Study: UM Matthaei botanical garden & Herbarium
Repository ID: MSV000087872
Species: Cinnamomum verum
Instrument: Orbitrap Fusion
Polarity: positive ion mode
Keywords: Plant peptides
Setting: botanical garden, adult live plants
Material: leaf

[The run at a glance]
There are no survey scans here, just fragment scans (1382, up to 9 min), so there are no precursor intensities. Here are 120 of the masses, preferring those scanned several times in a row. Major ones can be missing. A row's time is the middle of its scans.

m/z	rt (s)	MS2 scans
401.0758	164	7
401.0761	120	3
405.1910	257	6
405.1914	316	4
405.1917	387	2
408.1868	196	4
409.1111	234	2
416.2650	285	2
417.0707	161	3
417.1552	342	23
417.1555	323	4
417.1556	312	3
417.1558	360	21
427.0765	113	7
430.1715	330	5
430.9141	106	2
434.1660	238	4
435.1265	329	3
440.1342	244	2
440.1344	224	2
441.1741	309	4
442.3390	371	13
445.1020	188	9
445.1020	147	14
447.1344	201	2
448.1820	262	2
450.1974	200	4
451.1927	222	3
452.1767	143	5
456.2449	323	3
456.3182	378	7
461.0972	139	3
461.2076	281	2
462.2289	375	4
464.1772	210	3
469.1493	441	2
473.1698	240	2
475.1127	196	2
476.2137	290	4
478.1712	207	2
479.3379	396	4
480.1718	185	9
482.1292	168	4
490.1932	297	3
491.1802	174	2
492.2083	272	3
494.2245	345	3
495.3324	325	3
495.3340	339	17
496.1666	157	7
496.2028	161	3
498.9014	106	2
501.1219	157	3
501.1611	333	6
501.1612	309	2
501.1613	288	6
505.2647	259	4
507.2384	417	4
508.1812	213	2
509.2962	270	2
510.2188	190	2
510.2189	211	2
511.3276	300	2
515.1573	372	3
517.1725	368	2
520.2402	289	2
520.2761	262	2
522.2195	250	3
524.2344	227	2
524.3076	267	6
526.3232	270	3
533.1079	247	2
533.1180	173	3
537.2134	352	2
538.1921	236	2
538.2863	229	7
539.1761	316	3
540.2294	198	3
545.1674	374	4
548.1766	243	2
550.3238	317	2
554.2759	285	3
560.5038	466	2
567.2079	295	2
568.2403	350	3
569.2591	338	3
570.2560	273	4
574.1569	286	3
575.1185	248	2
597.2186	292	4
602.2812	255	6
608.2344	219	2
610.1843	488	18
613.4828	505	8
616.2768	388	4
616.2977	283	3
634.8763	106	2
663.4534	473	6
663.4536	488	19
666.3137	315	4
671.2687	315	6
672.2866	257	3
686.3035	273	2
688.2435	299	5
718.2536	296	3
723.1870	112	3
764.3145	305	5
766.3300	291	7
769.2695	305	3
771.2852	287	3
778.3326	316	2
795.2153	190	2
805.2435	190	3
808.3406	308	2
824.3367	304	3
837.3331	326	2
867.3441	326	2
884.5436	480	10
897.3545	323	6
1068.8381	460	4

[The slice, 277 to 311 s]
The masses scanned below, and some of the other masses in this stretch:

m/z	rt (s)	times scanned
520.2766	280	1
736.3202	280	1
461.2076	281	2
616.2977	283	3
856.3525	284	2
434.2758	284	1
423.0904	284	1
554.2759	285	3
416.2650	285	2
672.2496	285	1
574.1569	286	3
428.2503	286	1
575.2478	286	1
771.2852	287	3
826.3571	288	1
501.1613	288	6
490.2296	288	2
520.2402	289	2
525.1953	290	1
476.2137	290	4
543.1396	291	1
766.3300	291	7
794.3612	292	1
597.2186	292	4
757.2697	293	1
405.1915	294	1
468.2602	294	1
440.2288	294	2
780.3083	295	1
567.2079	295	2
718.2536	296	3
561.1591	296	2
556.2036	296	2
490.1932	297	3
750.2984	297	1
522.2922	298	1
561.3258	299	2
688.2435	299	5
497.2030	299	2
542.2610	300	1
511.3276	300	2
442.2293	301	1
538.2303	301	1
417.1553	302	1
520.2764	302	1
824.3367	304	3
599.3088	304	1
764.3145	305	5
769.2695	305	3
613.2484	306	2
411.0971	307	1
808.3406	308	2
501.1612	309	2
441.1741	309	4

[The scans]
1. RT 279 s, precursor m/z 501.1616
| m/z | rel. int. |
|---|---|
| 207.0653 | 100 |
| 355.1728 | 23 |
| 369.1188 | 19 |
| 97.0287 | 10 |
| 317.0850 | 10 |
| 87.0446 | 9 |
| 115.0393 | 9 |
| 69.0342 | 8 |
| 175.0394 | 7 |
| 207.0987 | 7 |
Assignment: Ion formula probably C22H29O13+. Confidence 0.70.
Structure candidates for C22H30O14 [M+H-H2O]+, most likely first:
  COc1cc(C=CC(=O)O)cc(OC)c1OC1OC(CO)C(O)C(O)C1OC1OCC(O)(CO)C1O (in silico), p=8%
  COc1cc(C=CC(=O)O)cc(OC)c1OC1OC(COC2OCC(O)(CO)C2O)C(O)C(O)C1O (in silico), p=6%
  other, p=86%
Peaks:
  369.1188 C17H21O9+
  207.0653 C11H11O4+
  175.0394 C10H7O3+
  115.0393 C5H7O3+
  97.0287 C5H5O2+
  87.0446 C4H7O2+
  69.0342 C4H5O+

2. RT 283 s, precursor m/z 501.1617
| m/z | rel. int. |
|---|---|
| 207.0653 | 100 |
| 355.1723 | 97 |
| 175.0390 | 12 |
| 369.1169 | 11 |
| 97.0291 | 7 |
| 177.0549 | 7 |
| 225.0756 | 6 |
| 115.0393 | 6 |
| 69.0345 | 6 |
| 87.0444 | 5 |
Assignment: Ion formula probably C22H29O13+. Confidence 0.70.
Structure candidates for C22H30O14 [M+H-H2O]+, most likely first:
  COc1cc(C=CC(=O)O)cc(OC)c1OC1OC(CO)C(O)C(O)C1OC1OCC(O)(CO)C1O (in silico), p=8%
  COc1cc(C=CC(=O)O)cc(OC)c1OC1OC(COC2OCC(O)(CO)C2O)C(O)C(O)C1O (in silico), p=6%
  other, p=86%
Peaks:
  369.1169 C17H21O9+
  225.0756 C11H13O5+
  207.0653 C11H11O4+
  177.0549 C10H9O3+
  175.0390 C10H7O3+
  115.0393 C5H7O3+
  97.0291 C5H5O2+
  87.0444 C4H7O2+
  69.0345 C4H5O+

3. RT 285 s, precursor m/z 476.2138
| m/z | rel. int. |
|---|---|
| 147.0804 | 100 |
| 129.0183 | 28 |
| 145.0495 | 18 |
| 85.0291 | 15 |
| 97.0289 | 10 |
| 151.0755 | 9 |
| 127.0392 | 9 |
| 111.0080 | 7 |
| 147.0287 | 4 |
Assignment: Likely formula C21H30O11 ([M+NH4]+, ion C21H34NO11+). Confidence 0.72.
Structure candidates for C21H30O11 [M+NH4]+, most likely first:
  CCC(C#CC#CCC=CO)OC1OC(COC2OCC(O)(CO)C2O)C(O)C(O)C1O, p=12%
  other, p=88%
Peaks:
  151.0755 C9H11O2+
  147.0804 C10H11O+
  147.0287 C5H7O5+
  145.0495 C6H9O4+
  129.0183 C5H5O4+
  127.0392 C6H7O3+
  111.0080 C5H3O3+
  97.0289 C5H5O2+
  85.0291 C4H5O2+

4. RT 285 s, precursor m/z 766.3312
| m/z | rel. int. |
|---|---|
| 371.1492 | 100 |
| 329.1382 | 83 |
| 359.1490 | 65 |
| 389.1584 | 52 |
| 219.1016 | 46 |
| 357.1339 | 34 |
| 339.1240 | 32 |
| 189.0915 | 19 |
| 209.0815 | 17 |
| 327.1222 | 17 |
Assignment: Likely formula C37H48O16 ([M+NH4]+, ion C37H52NO16+). Confidence 0.95.
Peaks:
  389.1584 C21H25O7+
  371.1492 C21H23O6+
  359.1490 C20H23O6+
  357.1339 C20H21O6+
  339.1240 C20H19O5+
  329.1382 C19H21O5+
  327.1222 C19H19O5+
  219.1016 C13H15O3+
  209.0815 C11H13O4+
  189.0915 C12H13O2+

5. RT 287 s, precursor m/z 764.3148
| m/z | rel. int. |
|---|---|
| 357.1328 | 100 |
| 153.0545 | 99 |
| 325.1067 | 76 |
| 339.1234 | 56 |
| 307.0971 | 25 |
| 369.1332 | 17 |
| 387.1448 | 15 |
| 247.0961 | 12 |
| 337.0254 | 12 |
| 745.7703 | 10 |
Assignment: Likely formula C37H46O16 ([M+NH4]+, ion C37H50NO16+). Confidence 0.96. Class: 2-arylbenzofuran flavonoids.
Structure candidates for C37H46O16 [M+NH4]+, most likely first:
  COc1cc(C(O)C(CO)Oc2c(OC)cc(C3Oc4c(OC)cc(C=CCO)cc4C3COC3OC(CO)C(O)C(O)C3O)cc2OC)ccc1O, p=12%
  COc1cc(C(O)C(CO)Oc2c(OC)cc(C3Oc4c(OC)cc(C=CCO)cc4C3CO)cc2OC)ccc1OC1OC(CO)C(O)C(O)C1O (in silico), p=3%
  other, p=85%
Peaks:
  387.1448 C21H23O7+
  369.1332 C21H21O6+
  357.1328 C20H21O6+
  339.1234 C20H19O5+
  325.1067 C19H17O5+
  307.0971 C19H15O4+
  247.0961 C14H15O4+
  153.0545 C8H9O3+

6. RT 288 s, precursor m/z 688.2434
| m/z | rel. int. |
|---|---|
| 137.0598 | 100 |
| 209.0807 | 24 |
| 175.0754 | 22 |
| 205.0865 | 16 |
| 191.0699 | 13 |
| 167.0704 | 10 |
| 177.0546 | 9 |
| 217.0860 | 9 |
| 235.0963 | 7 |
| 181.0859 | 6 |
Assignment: Candidate ion formulas, none certain: C23H47NO20P+, score 0.12.

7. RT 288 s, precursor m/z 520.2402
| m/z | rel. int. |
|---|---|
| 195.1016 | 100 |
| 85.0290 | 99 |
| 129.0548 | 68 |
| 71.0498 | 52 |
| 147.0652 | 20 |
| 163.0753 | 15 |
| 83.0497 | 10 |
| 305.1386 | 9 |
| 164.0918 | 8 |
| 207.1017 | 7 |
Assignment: Tentatively C=CCc1cc(OC)c(OC2OC(COC3OC(C)C(O)C(O)C3O)C(O)C(O)C2O)c(OC)c1 or a related isomer (C23H34O12, [M+NH4]+). Confidence 0.52. Class: Organooxygen compounds.
Structure candidates for C23H34O12 [M+NH4]+, most likely first:
  C=CCc1cc(OC)c(OC2OC(COC3OC(C)C(O)C(O)C3O)C(O)C(O)C2O)c(OC)c1, p=38%
  other, p=62%
Peaks:
  207.1017 C12H15O3+
  195.1016 C11H15O3+
  164.0918 C6H14NO4+
  163.0753 C10H11O2+
  147.0652 C6H11O4+
  129.0548 C6H9O3+
  85.0290 C4H5O2+
  83.0497 C5H7O+
  71.0498 C4H7O+

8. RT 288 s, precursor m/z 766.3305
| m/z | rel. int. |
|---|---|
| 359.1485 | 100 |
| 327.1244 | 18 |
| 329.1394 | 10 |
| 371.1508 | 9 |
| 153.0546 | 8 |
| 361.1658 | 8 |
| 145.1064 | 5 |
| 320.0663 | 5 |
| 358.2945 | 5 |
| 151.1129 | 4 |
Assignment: Likely formula C37H48O16 ([M+NH4]+, ion C37H52NO16+). Confidence 0.96. Class: 2-arylbenzofuran flavonoids.
Peaks:
  371.1508 C21H23O6+
  361.1658 C20H25O6+
  359.1485 C20H23O6+
  358.2945 C20H40NO4+
  329.1394 C19H21O5+
  327.1244 C19H19O5+
  153.0546 C8H9O3+

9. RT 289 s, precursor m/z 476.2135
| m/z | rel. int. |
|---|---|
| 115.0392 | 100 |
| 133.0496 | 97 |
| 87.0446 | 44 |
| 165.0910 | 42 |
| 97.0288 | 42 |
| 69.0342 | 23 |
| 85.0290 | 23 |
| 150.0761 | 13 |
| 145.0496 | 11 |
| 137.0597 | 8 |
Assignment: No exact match. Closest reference: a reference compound, CC(C)=CCc1cc(OC2OC(COC3OCC(O)(CO)C3O)C(O)C(O)C2O)ccc1O ([M+NH4]+ 490.2283), shifted by -14.0157 (-CH2). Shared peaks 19, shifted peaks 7. Ion C21H34NO11+, neutral C21H30O11. Reads as one CH2 fewer (demethylated form or lower homolog). Treat the relationship as a lead only.
Peaks:
  165.0910 C10H13O2+
  150.0761 C5H12NO4+
  145.0496 C6H9O4+
  133.0496 C5H9O4+
  115.0392 C5H7O3+
  97.0288 C5H5O2+
  87.0446 C4H7O2+
  85.0290 C4H5O2+
  69.0342 C4H5O+

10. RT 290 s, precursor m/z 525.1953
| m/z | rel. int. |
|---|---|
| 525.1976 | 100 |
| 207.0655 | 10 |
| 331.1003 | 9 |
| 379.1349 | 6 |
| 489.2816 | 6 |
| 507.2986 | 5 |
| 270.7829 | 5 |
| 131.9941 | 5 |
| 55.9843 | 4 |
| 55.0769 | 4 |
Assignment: Elutes with scan 7, and the two masses fit one molecule, C23H34O12, as [M+NH4]+ there and [M+Na]+ here. So this ion is probably C23H34NaO12+.

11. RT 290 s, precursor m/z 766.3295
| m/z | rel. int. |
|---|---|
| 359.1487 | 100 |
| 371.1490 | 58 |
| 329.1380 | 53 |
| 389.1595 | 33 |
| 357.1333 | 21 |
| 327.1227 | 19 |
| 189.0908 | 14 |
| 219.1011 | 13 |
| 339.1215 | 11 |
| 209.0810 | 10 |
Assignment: Likely formula C37H48O16 ([M+NH4]+, ion C37H52NO16+). Confidence 0.97.
Peaks:
  389.1595 C21H25O7+
  371.1490 C21H23O6+
  359.1487 C20H23O6+
  357.1333 C20H21O6+
  339.1215 C20H19O5+
  329.1380 C19H21O5+
  327.1227 C19H19O5+
  219.1011 C13H15O3+
  209.0810 C11H13O4+
  189.0908 C12H13O2+

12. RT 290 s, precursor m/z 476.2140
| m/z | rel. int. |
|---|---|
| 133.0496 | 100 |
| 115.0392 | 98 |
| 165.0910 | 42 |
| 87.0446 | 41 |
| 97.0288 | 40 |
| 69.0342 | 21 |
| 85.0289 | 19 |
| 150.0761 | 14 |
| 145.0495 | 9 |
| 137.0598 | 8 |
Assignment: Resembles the [M+NH4]+ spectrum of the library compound (CC(C)=CCc1cc(OC2OC(COC3OCC(O)(CO)C3O)C(O)C(O)C2O)ccc1O, m/z 490.2283); the precursor differs by -CH2. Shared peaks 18, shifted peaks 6. That gives C21H30O11 ([M+NH4]+). Most simply one CH2 fewer (demethylated form or lower homolog), position undetermined. The link is tentative.
Peaks:
  165.0910 C10H13O2+
  150.0761 C5H12NO4+
  145.0495 C6H9O4+
  133.0496 C5H9O4+
  115.0392 C5H7O3+
  97.0288 C5H5O2+
  87.0446 C4H7O2+
  85.0289 C4H5O2+
  69.0342 C4H5O+

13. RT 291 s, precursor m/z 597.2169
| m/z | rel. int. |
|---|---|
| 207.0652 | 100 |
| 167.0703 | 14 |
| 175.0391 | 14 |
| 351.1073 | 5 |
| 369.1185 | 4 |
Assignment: Likely formula C28H36O14 ([M+H]+, ion C28H37O14+). Confidence 0.98.
Peaks:
  369.1185 C17H21O9+
  351.1073 C17H19O8+
  207.0652 C11H11O4+
  175.0391 C10H7O3+
  167.0703 C9H11O3+

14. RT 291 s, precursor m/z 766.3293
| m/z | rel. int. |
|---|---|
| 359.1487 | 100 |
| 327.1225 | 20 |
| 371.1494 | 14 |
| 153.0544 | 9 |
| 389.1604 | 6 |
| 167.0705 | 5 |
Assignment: Likely formula C37H48O16 ([M+NH4]+, ion C37H52NO16+). Confidence 0.99.
Peaks:
  389.1604 C21H25O7+
  371.1494 C21H23O6+
  359.1487 C20H23O6+
  327.1225 C19H19O5+
  167.0705 C9H11O3+
  153.0544 C8H9O3+

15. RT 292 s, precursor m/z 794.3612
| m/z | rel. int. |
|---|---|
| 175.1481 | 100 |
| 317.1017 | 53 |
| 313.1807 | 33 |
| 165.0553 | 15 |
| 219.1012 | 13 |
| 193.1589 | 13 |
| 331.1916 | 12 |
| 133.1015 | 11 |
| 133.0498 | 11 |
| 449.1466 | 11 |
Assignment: Small ions: 133.1015 C10H13+.

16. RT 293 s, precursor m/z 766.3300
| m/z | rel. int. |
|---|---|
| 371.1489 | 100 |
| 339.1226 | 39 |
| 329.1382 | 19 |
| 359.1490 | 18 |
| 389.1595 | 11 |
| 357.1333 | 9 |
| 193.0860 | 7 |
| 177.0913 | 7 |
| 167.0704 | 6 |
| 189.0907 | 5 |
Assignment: Likely formula C37H48O16 ([M+NH4]+, ion C37H52NO16+). Confidence 0.93. Class: 2-arylbenzofuran flavonoids.
Peaks:
  389.1595 C21H25O7+
  371.1489 C21H23O6+
  359.1490 C20H23O6+
  357.1333 C20H21O6+
  339.1226 C20H19O5+
  329.1382 C19H21O5+
  193.0860 C11H13O3+
  189.0907 C12H13O2+
  177.0913 C11H13O2+
  167.0704 C9H11O3+

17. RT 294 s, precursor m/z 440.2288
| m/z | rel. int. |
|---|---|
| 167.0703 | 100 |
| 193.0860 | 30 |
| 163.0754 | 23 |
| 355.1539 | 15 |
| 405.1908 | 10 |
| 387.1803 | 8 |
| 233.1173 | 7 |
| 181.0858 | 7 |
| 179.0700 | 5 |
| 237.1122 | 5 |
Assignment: Tentatively 5,5'-Dimethoxysecoisolariciresinol, COc1cc(CC(CO)C(CO)Cc2cc(OC)c(O)c(OC)c2)cc(OC)c1O (C22H30O8, [M+NH4]+). Confidence 0.54. Class: Dibenzylbutane lignans.
Structure candidates for C22H30O8 [M+NH4]+, most likely first:
  5,5'-Dimethoxysecoisolariciresinol, COc1cc(CC(CO)C(CO)Cc2cc(OC)c(O)c(OC)c2)cc(OC)c1O, p=54%
  other, p=46%
Peaks:
  405.1908 C22H29O7+
  387.1803 C22H27O6+
  355.1539 C21H23O5+
  237.1122 C13H17O4+
  233.1173 C14H17O3+
  193.0860 C11H13O3+
  181.0858 C10H13O3+
  179.0700 C10H11O3+
  167.0703 C9H11O3+
  163.0754 C10H11O2+

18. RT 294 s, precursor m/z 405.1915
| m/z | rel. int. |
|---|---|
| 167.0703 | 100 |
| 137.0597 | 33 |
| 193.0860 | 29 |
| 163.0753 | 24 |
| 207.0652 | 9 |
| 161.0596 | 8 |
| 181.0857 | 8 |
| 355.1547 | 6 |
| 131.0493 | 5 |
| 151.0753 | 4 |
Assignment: Comes out with scan 17, and the two masses fit one molecule, C22H30O8, as [M+NH4]+ there and [M+H-H2O]+ here. The ion is then C22H29O7+.
Peaks:
  355.1547 C21H23O5+
  207.0652 C11H11O4+
  193.0860 C11H13O3+
  181.0857 C10H13O3+
  167.0703 C9H11O3+
  163.0753 C10H11O2+
  161.0596 C10H9O2+
  151.0753 C9H11O2+
  137.0597 C8H9O2+
  131.0493 C9H7O+

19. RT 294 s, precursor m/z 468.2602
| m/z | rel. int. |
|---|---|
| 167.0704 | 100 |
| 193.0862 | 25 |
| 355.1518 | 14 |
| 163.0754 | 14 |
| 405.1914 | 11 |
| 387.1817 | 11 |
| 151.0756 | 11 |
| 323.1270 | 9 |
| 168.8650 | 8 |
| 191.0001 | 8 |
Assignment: Likely formula C24H34O8 ([M+NH4]+, ion C24H38NO8+). Confidence 0.95.
Structure candidates for C24H34O8 [M+NH4]+, most likely first:
  COCC(Cc1cc(OC)c(O)c(OC)c1)C(COC)Cc1cc(OC)c(O)c(OC)c1 (in silico), p=16%
  other, p=84%
Peaks:
  405.1914 C22H29O7+
  387.1817 C22H27O6+
  193.0862 C11H13O3+
  167.0704 C9H11O3+
  163.0754 C10H11O2+
  151.0756 C9H11O2+

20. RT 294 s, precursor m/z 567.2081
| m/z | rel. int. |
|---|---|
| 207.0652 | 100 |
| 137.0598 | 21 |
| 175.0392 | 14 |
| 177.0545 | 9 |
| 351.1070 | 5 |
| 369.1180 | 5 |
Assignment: The ion is C27H35O13+. Confidence 1.00.
Peaks:
  369.1180 C17H21O9+
  351.1070 C17H19O8+
  207.0652 C11H11O4+
  177.0545 C10H9O3+
  175.0392 C10H7O3+
  137.0598 C8H9O2+

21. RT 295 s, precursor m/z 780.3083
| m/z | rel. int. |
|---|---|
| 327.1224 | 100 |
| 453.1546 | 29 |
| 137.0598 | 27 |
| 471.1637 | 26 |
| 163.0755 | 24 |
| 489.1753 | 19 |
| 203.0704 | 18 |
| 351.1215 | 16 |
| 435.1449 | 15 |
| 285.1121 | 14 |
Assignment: Ion formula probably C37H50NO17+. Confidence 0.60.
Peaks:
  489.1753 C25H29O10+
  471.1637 C25H27O9+
  453.1546 C25H25O8+
  435.1449 C25H23O7+
  351.1215 C21H19O5+
  327.1224 C19H19O5+
  285.1121 C17H17O4+
  203.0704 C12H11O3+
  163.0755 C10H11O2+
  137.0598 C8H9O2+

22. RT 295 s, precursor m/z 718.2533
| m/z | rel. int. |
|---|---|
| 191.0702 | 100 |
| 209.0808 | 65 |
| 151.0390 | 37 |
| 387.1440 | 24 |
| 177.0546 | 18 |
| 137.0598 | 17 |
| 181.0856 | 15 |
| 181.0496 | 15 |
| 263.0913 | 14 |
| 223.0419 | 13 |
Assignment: Ion formula probably C29H45NNaO18+. This ion alone may not settle the call. Confidence 0.59.
Peaks:
  387.1440 C21H23O7+
  263.0913 C14H15O5+
  209.0808 C11H13O4+
  191.0702 C11H11O3+
  181.0856 C10H13O3+
  181.0496 C9H9O4+
  177.0546 C10H9O3+
  151.0390 C8H7O3+
  137.0598 C8H9O2+

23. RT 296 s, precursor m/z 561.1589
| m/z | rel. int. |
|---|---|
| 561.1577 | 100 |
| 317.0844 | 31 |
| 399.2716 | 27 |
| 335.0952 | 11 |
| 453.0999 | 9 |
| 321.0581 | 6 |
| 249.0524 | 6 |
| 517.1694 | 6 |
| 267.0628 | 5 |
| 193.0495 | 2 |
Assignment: Likely formula C25H30O13 ([M+Na]+, ion C25H30NaO13+). Confidence 0.94.
Peaks:
  561.1577 precursor
  517.1694 C24H30NaO11+
  453.0999 C18H22NaO12+
  335.0952 C11H20NaO10+
  321.0581 C13H14NaO8+
  317.0844 C11H18NaO9+
  267.0628 C14H12NaO4+
  249.0524 C14H10NaO3+
  193.0495 C10H9O4+

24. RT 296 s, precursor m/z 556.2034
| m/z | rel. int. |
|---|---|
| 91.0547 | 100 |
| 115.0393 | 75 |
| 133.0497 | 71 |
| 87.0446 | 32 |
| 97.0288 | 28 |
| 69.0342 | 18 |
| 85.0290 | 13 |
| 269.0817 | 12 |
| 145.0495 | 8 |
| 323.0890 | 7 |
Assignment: Elutes with scan 23, and the two masses fit one molecule, C25H30O13, as [M+Na]+ there and [M+NH4]+ here. So this ion is probably C25H34NO13+.
Structure candidates for C25H30O13 [M+NH4]+, most likely first:
  O=C(OCc1ccccc1)c1cc(O)ccc1OC1OC(COC2OCC(O)C(O)C2O)C(O)C(O)C1O (in silico), p=8%
  O=C(OCc1ccccc1)c1c(O)cccc1OC1OC(COC2OCC(O)C(O)C2O)C(O)C(O)C1O (in silico), p=5%
  O=C(OCc1ccccc1)c1ccc(OC2OC(COC3OCC(O)C(O)C3O)C(O)C(O)C2O)cc1O, p=4%
  other, p=83%
Peaks:
  269.0817 C16H13O4+
  145.0495 C6H9O4+
  133.0497 C5H9O4+
  115.0393 C5H7O3+
  97.0288 C5H5O2+
  91.0547 C7H7+
  87.0446 C4H7O2+
  85.0290 C4H5O2+
  69.0342 C4H5O+

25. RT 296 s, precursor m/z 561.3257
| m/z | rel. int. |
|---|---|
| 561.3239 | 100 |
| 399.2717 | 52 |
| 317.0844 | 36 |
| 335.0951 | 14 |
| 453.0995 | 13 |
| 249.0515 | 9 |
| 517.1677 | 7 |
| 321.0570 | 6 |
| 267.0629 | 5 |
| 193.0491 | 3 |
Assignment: Likely formula C26H50O11 ([M+Na]+, ion C26H50NaO11+). A better scan would help confirm this. Confidence 0.84.
Peaks:
  561.3239 precursor
  399.2717 C20H40NaO6+
  335.0951 C11H20NaO10+
  317.0844 C11H18NaO9+
  193.0491 C10H9O4+

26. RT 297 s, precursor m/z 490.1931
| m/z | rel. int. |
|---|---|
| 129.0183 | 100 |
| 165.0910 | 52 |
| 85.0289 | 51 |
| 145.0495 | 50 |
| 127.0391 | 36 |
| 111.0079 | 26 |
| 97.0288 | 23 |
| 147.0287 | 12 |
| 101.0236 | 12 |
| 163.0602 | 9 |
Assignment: Likely formula C21H28O12 ([M+NH4]+, ion C21H32NO12+). Confidence 1.00.
Peaks:
  165.0910 C10H13O2+
  163.0602 C6H11O5+
  147.0287 C5H7O5+
  145.0495 C6H9O4+
  129.0183 C5H5O4+
  127.0391 C6H7O3+
  111.0079 C5H3O3+
  101.0236 C4H5O3+
  97.0288 C5H5O2+
  85.0289 C4H5O2+

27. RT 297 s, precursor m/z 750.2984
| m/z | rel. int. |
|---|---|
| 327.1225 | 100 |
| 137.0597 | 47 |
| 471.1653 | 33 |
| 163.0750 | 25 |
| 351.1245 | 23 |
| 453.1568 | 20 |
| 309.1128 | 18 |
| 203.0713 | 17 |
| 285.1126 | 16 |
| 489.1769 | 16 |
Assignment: Candidate ion formulas, none certain: C36H48NO16+, score 0.29.

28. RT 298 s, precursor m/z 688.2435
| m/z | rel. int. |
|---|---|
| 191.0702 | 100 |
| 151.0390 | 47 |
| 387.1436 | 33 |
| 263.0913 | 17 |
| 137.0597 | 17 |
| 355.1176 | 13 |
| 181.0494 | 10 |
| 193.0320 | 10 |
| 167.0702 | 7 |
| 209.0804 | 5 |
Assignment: Ion formula probably C34H42NO12S+. Confidence 0.53.
Peaks:
  355.1176 C20H19O6+
  263.0913 C14H15O5+
  209.0804 C11H13O4+
  193.0320 C10H9O2S+
  191.0702 C11H11O3+
  181.0494 C9H9O4+
  167.0702 C9H11O3+
  151.0390 C8H7O3+
  137.0597 C8H9O2+

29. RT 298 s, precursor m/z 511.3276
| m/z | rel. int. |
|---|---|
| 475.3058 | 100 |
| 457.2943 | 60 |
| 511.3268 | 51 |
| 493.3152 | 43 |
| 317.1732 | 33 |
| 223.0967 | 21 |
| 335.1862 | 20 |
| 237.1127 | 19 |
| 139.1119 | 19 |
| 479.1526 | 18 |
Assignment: Ion formula probably C28H47O8+. Confidence 0.73. Class: Steroids and steroid derivatives.
Peaks:
  511.3268 precursor
  493.3152 C28H45O7+
  475.3058 C28H43O6+
  457.2943 C28H41O5+
  335.1862 C19H27O5+
  237.1127 C13H17O4+
  223.0967 C12H15O4+
  139.1119 C9H15O+

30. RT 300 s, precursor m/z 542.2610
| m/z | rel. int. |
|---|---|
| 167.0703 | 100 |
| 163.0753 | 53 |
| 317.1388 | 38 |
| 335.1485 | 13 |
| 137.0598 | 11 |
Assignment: Ion formula probably C26H40NO11+. A better scan would help confirm this. Confidence 0.62.
Structure candidates for C26H36O11 [M+NH4]+, most likely first:
  CC1=CC(=O)CC(C)(C)C1CCC(C)OC1OC(COC(=O)c2cc(O)c(O)c(O)c2)C(O)C(O)C1O, p=15%
  other, p=85%
Peaks:
  335.1485 C18H23O6+
  317.1388 C18H21O5+
  167.0703 C9H11O3+
  163.0753 C10H11O2+
  137.0598 C8H9O2+

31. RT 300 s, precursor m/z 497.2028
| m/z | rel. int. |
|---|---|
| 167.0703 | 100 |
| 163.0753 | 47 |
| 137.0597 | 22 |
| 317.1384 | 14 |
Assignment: Likely formula C24H32O11 ([M+H]+, ion C24H33O11+). Confidence 0.98.
Peaks:
  317.1384 C18H21O5+
  167.0703 C9H11O3+
  163.0753 C10H11O2+
  137.0597 C8H9O2+

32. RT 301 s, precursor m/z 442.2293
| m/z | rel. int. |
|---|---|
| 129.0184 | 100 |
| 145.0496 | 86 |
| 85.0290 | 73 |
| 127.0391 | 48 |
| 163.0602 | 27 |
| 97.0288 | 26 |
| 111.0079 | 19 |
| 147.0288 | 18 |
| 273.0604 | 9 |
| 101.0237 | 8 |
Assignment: Likely formula C18H32O11 ([M+NH4]+, ion C18H36NO11+). Confidence 0.95. Class: Fatty Acyls.
Peaks:
  163.0602 C6H11O5+
  147.0288 C5H7O5+
  145.0496 C6H9O4+
  129.0184 C5H5O4+
  127.0391 C6H7O3+
  111.0079 C5H3O3+
  101.0237 C4H5O3+
  97.0288 C5H5O2+
  85.0290 C4H5O2+

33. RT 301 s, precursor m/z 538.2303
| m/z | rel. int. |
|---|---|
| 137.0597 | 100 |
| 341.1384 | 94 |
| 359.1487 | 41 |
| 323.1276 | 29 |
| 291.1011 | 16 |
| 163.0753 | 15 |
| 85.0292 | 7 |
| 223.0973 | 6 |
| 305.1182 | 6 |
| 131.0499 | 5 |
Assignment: Tentatively Matairesinoside, COc1cc(CC2COC(=O)C2Cc2ccc(OC3OC(CO)C(O)C(O)C3O)c(OC)c2)ccc1O or a related isomer (C26H32O11, [M+NH4]+). Confidence 0.53.
Peaks:
  359.1487 C20H23O6+
  341.1384 C20H21O5+
  291.1011 C19H15O3+
  223.0973 C12H15O4+
  163.0753 C10H11O2+
  137.0597 C8H9O2+
  131.0499 C9H7O+
  85.0292 C4H5O2+

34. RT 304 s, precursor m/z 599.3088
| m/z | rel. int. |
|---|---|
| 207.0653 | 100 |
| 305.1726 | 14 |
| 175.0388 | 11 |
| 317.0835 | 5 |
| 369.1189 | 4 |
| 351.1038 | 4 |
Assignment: Likely formula C30H46O12 ([M+H]+, ion C30H47O12+). Confidence 0.91.
Structure candidates for C30H46O12 [M+H]+, most likely first:
  COc1cc(C=CC(=O)OCC2OC(OC3CC(C)C(O)(CCC(C)O)C(C)(C)C3)C(O)C(O)C2O)cc(OC)c1O (in silico), p=12%
  other, p=88%
Peaks:
  369.1189 C17H21O9+
  207.0653 C11H11O4+
  175.0388 C10H7O3+

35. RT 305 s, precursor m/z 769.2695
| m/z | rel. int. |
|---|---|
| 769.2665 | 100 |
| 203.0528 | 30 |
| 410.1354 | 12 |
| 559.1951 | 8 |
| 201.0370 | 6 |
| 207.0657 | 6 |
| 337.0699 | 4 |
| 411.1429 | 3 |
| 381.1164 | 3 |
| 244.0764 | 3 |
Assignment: This mass peaks at the same time as that of scan 5, and together they fit one molecule, C37H46O16, as [M+NH4]+ there and [M+Na]+ here. So this ion is probably C37H46NaO16+.
Peaks:
  769.2665 precursor
  559.1951 C30H32NaO9+
  207.0657 C11H11O4+
  203.0528 C6H12NaO6+
  201.0370 C6H10NaO6+

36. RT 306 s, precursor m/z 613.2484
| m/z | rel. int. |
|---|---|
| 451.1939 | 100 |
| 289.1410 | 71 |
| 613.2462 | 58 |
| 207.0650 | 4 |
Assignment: Likely formula C27H42O14 ([M+Na]+, ion C27H42NaO14+). Confidence 0.78.
Peaks:
  613.2462 precursor
  451.1939 C21H32NaO9+
  289.1410 C15H22NaO4+
  207.0650 C11H11O4+

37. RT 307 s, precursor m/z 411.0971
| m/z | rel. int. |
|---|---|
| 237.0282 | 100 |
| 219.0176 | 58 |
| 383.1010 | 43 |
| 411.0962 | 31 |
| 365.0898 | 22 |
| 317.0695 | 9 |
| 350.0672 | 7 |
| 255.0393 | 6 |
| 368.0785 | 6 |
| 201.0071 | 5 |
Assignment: Likely metal adduct ion. Confidence 0.60.

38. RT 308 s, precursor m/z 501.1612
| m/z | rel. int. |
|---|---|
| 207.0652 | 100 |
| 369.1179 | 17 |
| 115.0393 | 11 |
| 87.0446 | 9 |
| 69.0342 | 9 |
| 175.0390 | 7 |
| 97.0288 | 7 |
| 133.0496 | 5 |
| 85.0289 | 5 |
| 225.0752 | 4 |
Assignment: Ion formula probably C22H29O13+. Confidence 0.70.
Peaks:
  369.1179 C17H21O9+
  225.0752 C11H13O5+
  207.0652 C11H11O4+
  175.0390 C10H7O3+
  133.0496 C5H9O4+
  115.0393 C5H7O3+
  97.0288 C5H5O2+
  87.0446 C4H7O2+
  85.0289 C4H5O2+
  69.0342 C4H5O+

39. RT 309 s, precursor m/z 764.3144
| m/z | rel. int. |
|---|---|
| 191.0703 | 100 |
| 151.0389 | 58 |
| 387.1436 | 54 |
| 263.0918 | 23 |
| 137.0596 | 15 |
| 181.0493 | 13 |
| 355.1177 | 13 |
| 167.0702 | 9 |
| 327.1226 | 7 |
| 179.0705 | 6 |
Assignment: Tentatively COc1cc(C2OC(c3cc(OC)c(OC(CO)C(O)c4ccc(OC5OC(CO)C(O)C(O)C5O)c(OC)c4)c(OC)c3)C3COCC23)ccc1O or a related isomer (C37H46O16, [M+NH4]+). Confidence 0.52.
Peaks:
  387.1436 C21H23O7+
  355.1177 C20H19O6+
  327.1226 C19H19O5+
  263.0918 C14H15O5+
  191.0703 C11H11O3+
  181.0493 C9H9O4+
  179.0705 C10H11O3+
  167.0702 C9H11O3+
  151.0389 C8H7O3+
  137.0596 C8H9O2+

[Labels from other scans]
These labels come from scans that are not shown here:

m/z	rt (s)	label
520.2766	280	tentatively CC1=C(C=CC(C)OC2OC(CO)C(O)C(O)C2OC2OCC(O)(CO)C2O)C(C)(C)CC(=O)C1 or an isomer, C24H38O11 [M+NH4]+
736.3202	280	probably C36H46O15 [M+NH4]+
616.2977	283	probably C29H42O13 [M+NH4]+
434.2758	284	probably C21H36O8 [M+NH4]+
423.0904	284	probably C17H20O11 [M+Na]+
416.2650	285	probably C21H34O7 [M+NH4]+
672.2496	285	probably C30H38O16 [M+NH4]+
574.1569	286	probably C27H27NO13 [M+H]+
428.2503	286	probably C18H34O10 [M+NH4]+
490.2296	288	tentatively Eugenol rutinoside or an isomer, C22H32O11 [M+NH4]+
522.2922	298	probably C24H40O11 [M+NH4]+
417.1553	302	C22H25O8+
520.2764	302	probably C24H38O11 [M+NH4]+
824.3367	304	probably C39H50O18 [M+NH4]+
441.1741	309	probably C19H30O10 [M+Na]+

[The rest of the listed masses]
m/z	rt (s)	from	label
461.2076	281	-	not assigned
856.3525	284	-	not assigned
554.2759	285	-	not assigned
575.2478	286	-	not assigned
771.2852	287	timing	probably [M+Na]+ of the molecule that gives 766.3300 (C37H48O16)
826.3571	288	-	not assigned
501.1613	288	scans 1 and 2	tentatively C22H29O13+
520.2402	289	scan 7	tentatively C=CCc1cc(OC)c(OC2OC(COC3OC(C)C(O)C(O)C3O)C(O)C(O)C2O)c(OC)c1 or an isomer, C23H34O12 [M+NH4]+
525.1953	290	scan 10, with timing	probably [M+Na]+ of the molecule that gives 520.2402 (C23H34O12)
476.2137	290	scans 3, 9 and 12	probably C21H30O11 [M+NH4]+
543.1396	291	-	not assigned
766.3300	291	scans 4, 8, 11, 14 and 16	probably C37H48O16 [M+NH4]+
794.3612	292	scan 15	not assigned
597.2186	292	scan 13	probably C28H36O14 [M+H]+
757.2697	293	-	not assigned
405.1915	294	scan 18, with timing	probably [M+H-H2O]+ of the molecule that gives 440.2288 (tentatively 5,5'-Dimethoxysecoisolariciresinol)
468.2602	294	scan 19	probably C24H34O8 [M+NH4]+
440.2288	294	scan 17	tentatively 5,5'-Dimethoxysecoisolariciresinol, C22H30O8 [M+NH4]+
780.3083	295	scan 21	tentatively C37H50NO17+
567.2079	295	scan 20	C27H35O13+
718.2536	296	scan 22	tentatively C29H45NNaO18+
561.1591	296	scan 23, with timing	probably [M+Na]+ of the molecule that gives 556.2036 (C25H30O13)
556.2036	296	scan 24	probably C25H30O13 [M+NH4]+
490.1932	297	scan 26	probably C21H28O12 [M+NH4]+
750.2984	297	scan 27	not assigned
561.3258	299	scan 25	probably C26H50O11 [M+Na]+
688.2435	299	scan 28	tentatively C34H42NO12S+
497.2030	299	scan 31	probably C24H32O11 [M+H]+
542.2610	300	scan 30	tentatively C26H40NO11+
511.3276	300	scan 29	tentatively C28H47O8+
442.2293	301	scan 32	probably C18H32O11 [M+NH4]+
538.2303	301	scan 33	tentatively Matairesinoside or an isomer, C26H32O11 [M+NH4]+
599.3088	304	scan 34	probably C30H46O12 [M+H]+
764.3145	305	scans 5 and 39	tentatively COc1cc(C2OC(c3cc(OC)c(OC(CO)C(O)c4ccc(OC5OC(CO)C(O)C(O)C5O)c(OC)c4)c(OC)c3)C3COCC23)ccc1O or an isomer, C37H46O16 [M+NH4]+
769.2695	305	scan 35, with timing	probably [M+Na]+ of the molecule that gives 764.3145 (C37H46O16)
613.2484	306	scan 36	probably C27H42O14 [M+Na]+
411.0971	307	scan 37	probably a metal adduct ion
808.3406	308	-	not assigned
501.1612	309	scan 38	tentatively C22H29O13+

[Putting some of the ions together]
- At 289 s, 2 masses probably come from one molecule, tentatively C=CCc1cc(OC)c(OC2OC(COC3OC(C)C(O)C(O)C3O)C(O)C(O)C2O)c(OC)c1 or an isomer (C23H34O12): 520.2402 [M+NH4]+ and 525.1953 [M+Na]+.
- At 291 s, 2 masses probably come from one molecule, C37H48O16: 766.3300 [M+NH4]+ and 771.2852 [M+Na]+.
- At 294 s, 2 masses probably come from one molecule, tentatively 5,5'-Dimethoxysecoisolariciresinol (C22H30O8): 440.2288 [M+NH4]+ and 405.1915 [M+H-H2O]+.
- At 296 s, 2 masses probably come from one molecule, C25H30O13: 556.2036 [M+NH4]+ and 561.1591 [M+Na]+.
- At 305 s, 2 masses probably come from one molecule, tentatively COc1cc(C2OC(c3cc(OC)c(OC(CO)C(O)c4ccc(OC5OC(CO)C(O)C(O)C5O)c(OC)c4)c(OC)c3)C3COCC23)ccc1O or an isomer (C37H46O16): 764.3145 [M+NH4]+ and 769.2695 [M+Na]+.